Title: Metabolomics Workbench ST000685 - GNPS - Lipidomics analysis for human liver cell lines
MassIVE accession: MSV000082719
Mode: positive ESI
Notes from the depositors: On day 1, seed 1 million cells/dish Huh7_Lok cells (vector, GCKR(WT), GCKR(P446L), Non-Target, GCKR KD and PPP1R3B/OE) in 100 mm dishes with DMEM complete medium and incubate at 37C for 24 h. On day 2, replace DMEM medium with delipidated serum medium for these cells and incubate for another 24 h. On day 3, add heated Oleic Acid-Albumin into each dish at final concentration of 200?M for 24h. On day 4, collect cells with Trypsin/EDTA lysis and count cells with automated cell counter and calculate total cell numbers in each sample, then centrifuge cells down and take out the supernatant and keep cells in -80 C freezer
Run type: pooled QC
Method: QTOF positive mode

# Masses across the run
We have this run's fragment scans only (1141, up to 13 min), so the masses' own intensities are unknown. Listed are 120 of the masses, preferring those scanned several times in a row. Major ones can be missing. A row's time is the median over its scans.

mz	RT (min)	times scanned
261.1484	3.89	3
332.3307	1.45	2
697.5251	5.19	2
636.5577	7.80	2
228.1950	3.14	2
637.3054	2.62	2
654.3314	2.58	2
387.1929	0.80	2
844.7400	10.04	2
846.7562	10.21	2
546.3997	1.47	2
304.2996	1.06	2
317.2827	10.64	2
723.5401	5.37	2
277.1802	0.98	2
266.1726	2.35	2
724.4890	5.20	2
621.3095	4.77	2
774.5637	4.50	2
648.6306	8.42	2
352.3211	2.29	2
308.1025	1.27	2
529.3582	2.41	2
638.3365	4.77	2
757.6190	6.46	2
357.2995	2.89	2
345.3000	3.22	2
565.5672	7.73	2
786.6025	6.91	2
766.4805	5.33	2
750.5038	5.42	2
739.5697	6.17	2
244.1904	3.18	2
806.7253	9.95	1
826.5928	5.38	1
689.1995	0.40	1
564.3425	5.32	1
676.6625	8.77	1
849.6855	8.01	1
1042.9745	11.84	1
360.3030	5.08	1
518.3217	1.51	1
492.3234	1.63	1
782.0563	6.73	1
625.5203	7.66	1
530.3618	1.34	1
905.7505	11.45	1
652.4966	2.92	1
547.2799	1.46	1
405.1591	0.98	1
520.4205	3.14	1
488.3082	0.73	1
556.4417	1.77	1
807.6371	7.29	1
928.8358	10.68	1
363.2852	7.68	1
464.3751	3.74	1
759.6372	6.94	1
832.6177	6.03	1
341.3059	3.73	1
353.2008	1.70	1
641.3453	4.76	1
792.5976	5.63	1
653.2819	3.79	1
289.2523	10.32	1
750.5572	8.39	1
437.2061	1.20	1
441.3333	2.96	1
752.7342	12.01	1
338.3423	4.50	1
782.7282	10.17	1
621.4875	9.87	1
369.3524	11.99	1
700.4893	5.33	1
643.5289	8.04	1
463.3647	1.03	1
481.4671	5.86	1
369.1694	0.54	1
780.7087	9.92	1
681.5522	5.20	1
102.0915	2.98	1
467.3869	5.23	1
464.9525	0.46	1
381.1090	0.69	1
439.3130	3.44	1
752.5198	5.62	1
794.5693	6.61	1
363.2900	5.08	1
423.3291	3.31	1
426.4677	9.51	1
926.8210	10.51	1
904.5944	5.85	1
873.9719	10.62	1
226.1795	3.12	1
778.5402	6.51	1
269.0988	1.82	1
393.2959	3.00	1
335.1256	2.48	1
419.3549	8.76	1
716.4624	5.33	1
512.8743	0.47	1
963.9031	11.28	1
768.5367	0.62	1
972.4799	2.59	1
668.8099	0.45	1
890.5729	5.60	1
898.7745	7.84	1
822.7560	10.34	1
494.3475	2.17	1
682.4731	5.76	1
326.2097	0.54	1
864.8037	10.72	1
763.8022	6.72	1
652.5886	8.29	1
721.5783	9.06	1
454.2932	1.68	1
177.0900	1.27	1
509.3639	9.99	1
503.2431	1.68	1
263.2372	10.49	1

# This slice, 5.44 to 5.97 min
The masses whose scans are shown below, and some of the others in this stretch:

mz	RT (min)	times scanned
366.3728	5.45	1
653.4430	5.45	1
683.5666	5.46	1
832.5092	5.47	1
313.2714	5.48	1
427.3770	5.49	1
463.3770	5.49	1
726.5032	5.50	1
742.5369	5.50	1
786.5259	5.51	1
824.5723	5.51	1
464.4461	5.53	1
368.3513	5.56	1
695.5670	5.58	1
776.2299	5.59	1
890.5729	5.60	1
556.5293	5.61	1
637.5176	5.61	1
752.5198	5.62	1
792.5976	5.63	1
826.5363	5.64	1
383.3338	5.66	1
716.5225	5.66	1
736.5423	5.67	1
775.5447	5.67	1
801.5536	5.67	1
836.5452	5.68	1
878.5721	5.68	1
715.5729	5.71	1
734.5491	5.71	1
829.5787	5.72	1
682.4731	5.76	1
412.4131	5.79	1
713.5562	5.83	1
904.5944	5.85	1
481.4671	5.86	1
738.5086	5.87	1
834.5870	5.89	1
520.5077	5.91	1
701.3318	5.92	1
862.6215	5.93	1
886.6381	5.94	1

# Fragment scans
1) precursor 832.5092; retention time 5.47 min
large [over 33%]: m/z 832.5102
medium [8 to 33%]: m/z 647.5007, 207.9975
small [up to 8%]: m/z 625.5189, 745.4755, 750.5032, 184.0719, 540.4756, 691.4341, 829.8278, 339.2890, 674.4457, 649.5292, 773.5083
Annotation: Likely formula C44H76NO10P ([M+Na]+, ion C44H76NNaO10P+). Likely class: Glycerophospholipids.
Assigned peaks: 207.9975 = C3H8NNaO6P+; 773.5083 = C43H75NaO8P+ (loss of CHNO2); 832.5102 = C44H76NNaO10P+ (precursor)

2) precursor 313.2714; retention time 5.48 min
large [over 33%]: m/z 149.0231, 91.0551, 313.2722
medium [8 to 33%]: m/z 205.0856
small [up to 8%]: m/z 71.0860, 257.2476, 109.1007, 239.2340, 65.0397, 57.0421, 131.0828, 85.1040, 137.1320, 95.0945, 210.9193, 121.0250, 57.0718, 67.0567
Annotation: Tentative composition C19H37O3+. Possibly formed in the source.

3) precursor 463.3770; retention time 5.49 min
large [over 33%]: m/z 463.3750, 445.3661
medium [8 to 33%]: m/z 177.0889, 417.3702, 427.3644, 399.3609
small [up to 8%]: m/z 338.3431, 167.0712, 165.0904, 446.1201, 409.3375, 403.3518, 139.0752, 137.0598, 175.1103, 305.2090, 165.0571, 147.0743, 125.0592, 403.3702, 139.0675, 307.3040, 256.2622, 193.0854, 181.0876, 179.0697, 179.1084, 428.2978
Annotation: Likely formula C29H50O4 ([M+H]+, ion C29H51O4+).
Chance of each structure for C29H50O4 [M+H]+: CC1=C(C)C(=O)C2(CCC(C)(O)CCCC(C)CCCC(C)CCCC(C)C)OC2(C)C1=O 0.12; Alpha-Tocospiro A, CC(=O)C1(O)C(C)=C(C)C(=O)C12CCC(C)(CCCC(C)CCCC(C)CCCC(C)C)O2 0.11; CC1=C(CCC(C)(O)CCCC(C)CCCC(C)CCCC(C)C)C(=O)C2(C)OC2(C)C1=O 0.11; CC(=O)C12OC(C)(CCCC(C)CCCC(C)CCCC(C)C)CCC1(O)C(=O)C(C)=C2C 0.05; CC1=C2CCC(C)(CCCC(C)CCCC(C)CCCC(C)C)OC23OC3(C)C(C)(O)C1=O 0.03; not listed 0.58
Assigned peaks: 125.0592 = C7H9O2+; 137.0598 = C8H9O2+; 139.0752 = C8H11O2+; 165.0904 = C10H13O2+; 167.0712 = C9H11O3+; 175.1103 = C12H15O+; 305.2090 = C19H29O3+; 399.3609 = C28H47O+ (loss of CH2O2 + H2O); 417.3702 = C28H49O2+ (loss of CH2O2); 445.3661 = C29H49O3+ (loss of H2O); 463.3750 = C29H51O4+ (precursor)

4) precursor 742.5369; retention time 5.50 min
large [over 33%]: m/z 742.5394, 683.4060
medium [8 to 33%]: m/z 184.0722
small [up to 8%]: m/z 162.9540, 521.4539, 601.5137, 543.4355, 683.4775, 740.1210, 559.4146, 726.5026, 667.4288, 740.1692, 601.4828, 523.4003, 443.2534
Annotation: Tentative composition C41H77NO8P+.

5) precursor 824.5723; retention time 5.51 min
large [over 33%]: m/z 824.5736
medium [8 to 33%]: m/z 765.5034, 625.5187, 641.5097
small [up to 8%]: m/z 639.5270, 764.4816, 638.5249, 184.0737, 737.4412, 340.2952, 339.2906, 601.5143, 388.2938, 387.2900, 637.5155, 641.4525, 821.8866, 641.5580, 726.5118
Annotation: Tentatively the lipid PC 36:2;O (C44H84NO9P, [M+Na]+).
Assigned peaks: 339.2906 = C21H39O3+; 340.2952 = C22H39NNa+; 765.5034 = C41H75NaO9P+ (loss of C3H9N); 824.5736 = C44H84NNaO9P+ (precursor)

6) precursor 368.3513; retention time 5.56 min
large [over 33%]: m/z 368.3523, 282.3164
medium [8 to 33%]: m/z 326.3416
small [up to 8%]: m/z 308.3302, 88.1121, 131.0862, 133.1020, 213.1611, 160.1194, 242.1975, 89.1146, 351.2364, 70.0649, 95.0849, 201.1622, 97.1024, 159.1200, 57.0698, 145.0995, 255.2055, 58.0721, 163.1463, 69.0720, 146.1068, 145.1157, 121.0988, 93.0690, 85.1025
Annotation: Composition C23H46NO2+; not identified further.
Assigned peaks: 88.1121 = C5H14N+; 131.0862 = C10H11+; 133.1020 = C10H13+; 282.3164 = C19H40N+ (loss of C4H6O2); 308.3302 = C21H42N+ (loss of C2H4O2); 326.3416 = C21H44NO+ (loss of C2H2O); 368.3523 = C23H46NO2+ (precursor)

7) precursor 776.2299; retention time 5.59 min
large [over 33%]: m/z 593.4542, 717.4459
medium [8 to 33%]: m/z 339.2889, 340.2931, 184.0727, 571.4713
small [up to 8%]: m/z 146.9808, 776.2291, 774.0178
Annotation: Reads as siloxane background ion. This scan alone may not settle the call.

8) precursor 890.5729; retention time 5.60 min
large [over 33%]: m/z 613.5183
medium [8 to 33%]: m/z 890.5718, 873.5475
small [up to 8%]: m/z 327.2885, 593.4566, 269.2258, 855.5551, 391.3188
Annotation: Lipid: PI 37:4 (C46H81O13P, [M+NH4]+). Sum composition; the individual chains are not resolved.
Assigned peaks: 327.2885 = C20H39O3+; 613.5183 = C40H69O4+; 873.5475 = C46H82O13P+ (loss of NH3); 890.5718 = C46H85NO13P+ (precursor)

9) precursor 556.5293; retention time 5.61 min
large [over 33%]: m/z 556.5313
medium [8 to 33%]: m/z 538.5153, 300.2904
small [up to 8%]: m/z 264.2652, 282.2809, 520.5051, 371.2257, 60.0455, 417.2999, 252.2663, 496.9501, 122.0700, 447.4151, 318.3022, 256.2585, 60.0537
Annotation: Likely the lipid Cer 34:0;O3 (C34H69NO4, [M+H]+).
Assigned peaks: 60.0455 = C2H6NO+; 252.2663 = C17H34N+; 282.2809 = C18H36NO+; 300.2904 = C18H38NO2+; 520.5051 = C34H66NO2+ (loss of 2 H2O); 538.5153 = C34H68NO3+ (loss of H2O); 556.5313 = C34H70NO4+ (precursor)

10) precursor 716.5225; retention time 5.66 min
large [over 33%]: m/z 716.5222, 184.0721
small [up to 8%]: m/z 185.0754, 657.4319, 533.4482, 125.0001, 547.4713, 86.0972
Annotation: Composition C39H75NO8P+; not identified further. Likely class: Glycerophospholipids.
Assigned peaks: 184.0721 = C5H15NO4P+; 716.5222 = C39H75NO8P+ (precursor)

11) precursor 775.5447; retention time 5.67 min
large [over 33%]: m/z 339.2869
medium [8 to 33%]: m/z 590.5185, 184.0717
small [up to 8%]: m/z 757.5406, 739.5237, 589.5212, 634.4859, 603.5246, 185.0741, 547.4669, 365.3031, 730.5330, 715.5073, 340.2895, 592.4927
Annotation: Tentative composition C42H80O10P+.
Assigned peaks: 339.2869 = C21H39O3+; 589.5212 = C38H69O4+; 739.5237 = C42H76O8P+ (loss of 2 H2O); 757.5406 = C42H78O9P+ (loss of H2O)

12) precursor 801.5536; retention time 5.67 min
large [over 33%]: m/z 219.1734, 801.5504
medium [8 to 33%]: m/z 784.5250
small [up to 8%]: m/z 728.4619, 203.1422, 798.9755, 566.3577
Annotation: [M+NH4]+ of C48H69N3O6; best candidate, uncertain: Irganox 3114, CC(C)(C)c1cc(Cn2c(=O)n(Cc3cc(C(C)(C)C)c(O)c(C(C)(C)C)c3)c(=O)n(Cc3cc(C(C)(C)C)c(O)c(C(C)(C)C)c3)c2=O)cc(C(C)(C)C)c1O. Likely class: Benzene and substituted derivatives.
Chance of each structure for C48H69N3O6 [M+NH4]+: Irganox 3114, CC(C)(C)c1cc(Cn2c(=O)n(Cc3cc(C(C)(C)C)c(O)c(C(C)(C)C)c3)c(=O)n(Cc3cc(C(C)(C)C)c(O)c(C(C)(C)C)c3)c2=O)cc(C(C)(C)C)c1O 0.66; not listed 0.34
Assigned peaks: 219.1734 = C15H23O+; 728.4619 = C44H62N3O6+ (loss of C4H11N); 784.5250 = C48H70N3O6+ (loss of NH3); 801.5504 = C48H73N4O6+ (precursor)

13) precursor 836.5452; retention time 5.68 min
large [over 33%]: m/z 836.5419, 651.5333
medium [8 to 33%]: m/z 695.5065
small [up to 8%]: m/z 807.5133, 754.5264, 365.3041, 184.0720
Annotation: Lipid: PS 40:6 (C46H78NO10P, [M+H]+). Only the total of carbons and double bonds is known.
Assigned peaks: 807.5133 = C45H76O10P+ (loss of CH3N); 836.5419 = C46H79NO10P+ (precursor)

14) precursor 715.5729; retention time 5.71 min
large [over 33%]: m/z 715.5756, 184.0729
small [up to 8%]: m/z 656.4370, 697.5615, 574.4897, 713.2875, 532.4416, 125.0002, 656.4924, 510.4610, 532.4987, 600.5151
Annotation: sphingomyelin; SM 35:2;O2; C40H79N2O6P; [M+H]+. Sum composition; the individual chains are not resolved.
Assigned peaks: 184.0729 = C5H15NO4P+; 715.5756 = C40H80N2O6P+ (precursor)

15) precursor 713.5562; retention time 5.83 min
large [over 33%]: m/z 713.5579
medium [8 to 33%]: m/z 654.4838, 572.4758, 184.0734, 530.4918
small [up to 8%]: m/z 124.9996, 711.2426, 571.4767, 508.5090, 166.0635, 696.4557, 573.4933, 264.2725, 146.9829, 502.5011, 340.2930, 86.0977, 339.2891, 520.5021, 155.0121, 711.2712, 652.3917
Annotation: Likely formula C38H79N2O6P ([M+Na]+, ion C38H79N2NaO6P+).
Assigned peaks: 508.5090 = C33H66NO2+; 654.4838 = C35H70NNaO6P+ (loss of C3H9N); 713.5579 = C38H79N2NaO6P+ (precursor)

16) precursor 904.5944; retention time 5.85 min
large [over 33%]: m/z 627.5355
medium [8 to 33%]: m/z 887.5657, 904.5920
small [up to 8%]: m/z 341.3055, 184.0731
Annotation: Likely formula C47H83O13P ([M+NH4]+, ion C47H87NO13P+). Likely class: Glycerophospholipids.
Assigned peaks: 341.3055 = C21H41O3+; 627.5355 = C41H71O4+; 887.5657 = C47H84O13P+ (loss of NH3); 904.5920 = C47H87NO13P+ (precursor)

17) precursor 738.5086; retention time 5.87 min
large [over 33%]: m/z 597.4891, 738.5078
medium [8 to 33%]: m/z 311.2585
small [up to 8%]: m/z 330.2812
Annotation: Composition C41H73NO8P+; not identified further.
Assigned peaks: 311.2585 = C19H35O3+; 597.4891 = C39H65O4+; 738.5078 = C41H73NO8P+ (precursor)

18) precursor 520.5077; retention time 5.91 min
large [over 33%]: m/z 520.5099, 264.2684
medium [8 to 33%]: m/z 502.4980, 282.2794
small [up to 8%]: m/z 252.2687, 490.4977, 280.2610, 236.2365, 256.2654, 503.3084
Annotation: Composition C34H66NO2+; not identified further. Likely class: Sphingolipids.
Assigned peaks: 252.2687 = C17H34N+; 264.2684 = C18H34N+; 282.2794 = C18H36NO+; 502.4980 = C34H64NO+ (loss of H2O); 520.5099 = C34H66NO2+ (precursor)

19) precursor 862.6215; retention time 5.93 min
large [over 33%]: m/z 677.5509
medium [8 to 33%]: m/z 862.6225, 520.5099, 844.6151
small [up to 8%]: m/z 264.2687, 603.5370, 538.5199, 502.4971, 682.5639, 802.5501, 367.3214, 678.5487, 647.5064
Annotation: Likely formula C46H87NO13 ([M+H]+, ion C46H88NO13+). Likely class: Sphingolipids.
Assigned peaks: 264.2687 = C18H34N+; 520.5099 = C34H66NO2+; 538.5199 = C34H68NO3+; 603.5370 = C39H71O4+; 677.5509 = C38H77O9+; 844.6151 = C46H86NO12+ (loss of H2O); 862.6225 = C46H88NO13+ (precursor)

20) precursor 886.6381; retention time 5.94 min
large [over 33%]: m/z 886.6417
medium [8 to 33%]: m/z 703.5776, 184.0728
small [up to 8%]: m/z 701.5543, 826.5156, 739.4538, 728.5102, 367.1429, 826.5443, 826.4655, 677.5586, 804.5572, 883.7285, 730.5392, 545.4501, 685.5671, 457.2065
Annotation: phosphatidylcholine; PC 44:8; C52H88NO8P; [M+H]+. Sum composition; the individual chains are not resolved.
Assigned peaks: 184.0728 = C5H15NO4P+; 367.1429 = C22H24O3P+; 701.5543 = C47H73O4+; 804.5572 = C46H79NO8P+ (loss of C6H10); 886.6417 = C52H89NO8P+ (precursor)

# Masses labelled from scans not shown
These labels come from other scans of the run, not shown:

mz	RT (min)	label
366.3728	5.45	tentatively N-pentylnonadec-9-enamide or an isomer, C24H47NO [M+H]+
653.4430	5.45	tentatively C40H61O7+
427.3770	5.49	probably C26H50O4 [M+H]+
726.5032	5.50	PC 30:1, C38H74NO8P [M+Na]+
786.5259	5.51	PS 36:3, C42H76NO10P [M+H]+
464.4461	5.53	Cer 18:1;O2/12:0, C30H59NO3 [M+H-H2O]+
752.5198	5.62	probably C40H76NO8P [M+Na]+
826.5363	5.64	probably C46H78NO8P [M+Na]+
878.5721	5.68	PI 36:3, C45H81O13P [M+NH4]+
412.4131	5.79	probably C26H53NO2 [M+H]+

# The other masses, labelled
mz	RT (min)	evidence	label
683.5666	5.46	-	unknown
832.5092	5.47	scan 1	probably C44H76NO10P [M+Na]+
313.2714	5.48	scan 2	tentatively C19H37O3+
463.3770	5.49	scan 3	probably C29H50O4 [M+H]+
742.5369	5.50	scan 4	tentatively C41H77NO8P+
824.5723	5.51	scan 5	tentatively PC 36:2;O, C44H84NO9P [M+Na]+
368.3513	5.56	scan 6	C23H46NO2+
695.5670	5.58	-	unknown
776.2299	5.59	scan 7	probably a siloxane background ion
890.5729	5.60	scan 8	PI 37:4, C46H81O13P [M+NH4]+
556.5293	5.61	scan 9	likely Cer 34:0;O3, C34H69NO4 [M+H]+
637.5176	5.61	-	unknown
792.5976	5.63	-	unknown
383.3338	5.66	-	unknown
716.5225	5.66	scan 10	C39H75NO8P+
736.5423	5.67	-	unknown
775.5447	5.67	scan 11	tentatively C42H80O10P+
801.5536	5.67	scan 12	tentatively Irganox 3114, C48H69N3O6 [M+NH4]+, usually a lab contaminant
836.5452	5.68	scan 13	PS 40:6, C46H78NO10P [M+H]+
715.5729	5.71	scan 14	SM 35:2;O2, C40H79N2O6P [M+H]+
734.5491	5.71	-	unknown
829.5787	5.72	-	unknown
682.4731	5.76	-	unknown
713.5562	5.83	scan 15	probably C38H79N2O6P [M+Na]+
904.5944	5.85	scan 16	probably C47H83O13P [M+NH4]+
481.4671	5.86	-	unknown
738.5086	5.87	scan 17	C41H73NO8P+
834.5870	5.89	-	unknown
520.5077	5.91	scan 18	C34H66NO2+
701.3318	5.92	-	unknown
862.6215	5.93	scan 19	probably C46H87NO13 [M+H]+
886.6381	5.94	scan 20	PC 44:8, C52H88NO8P [M+H]+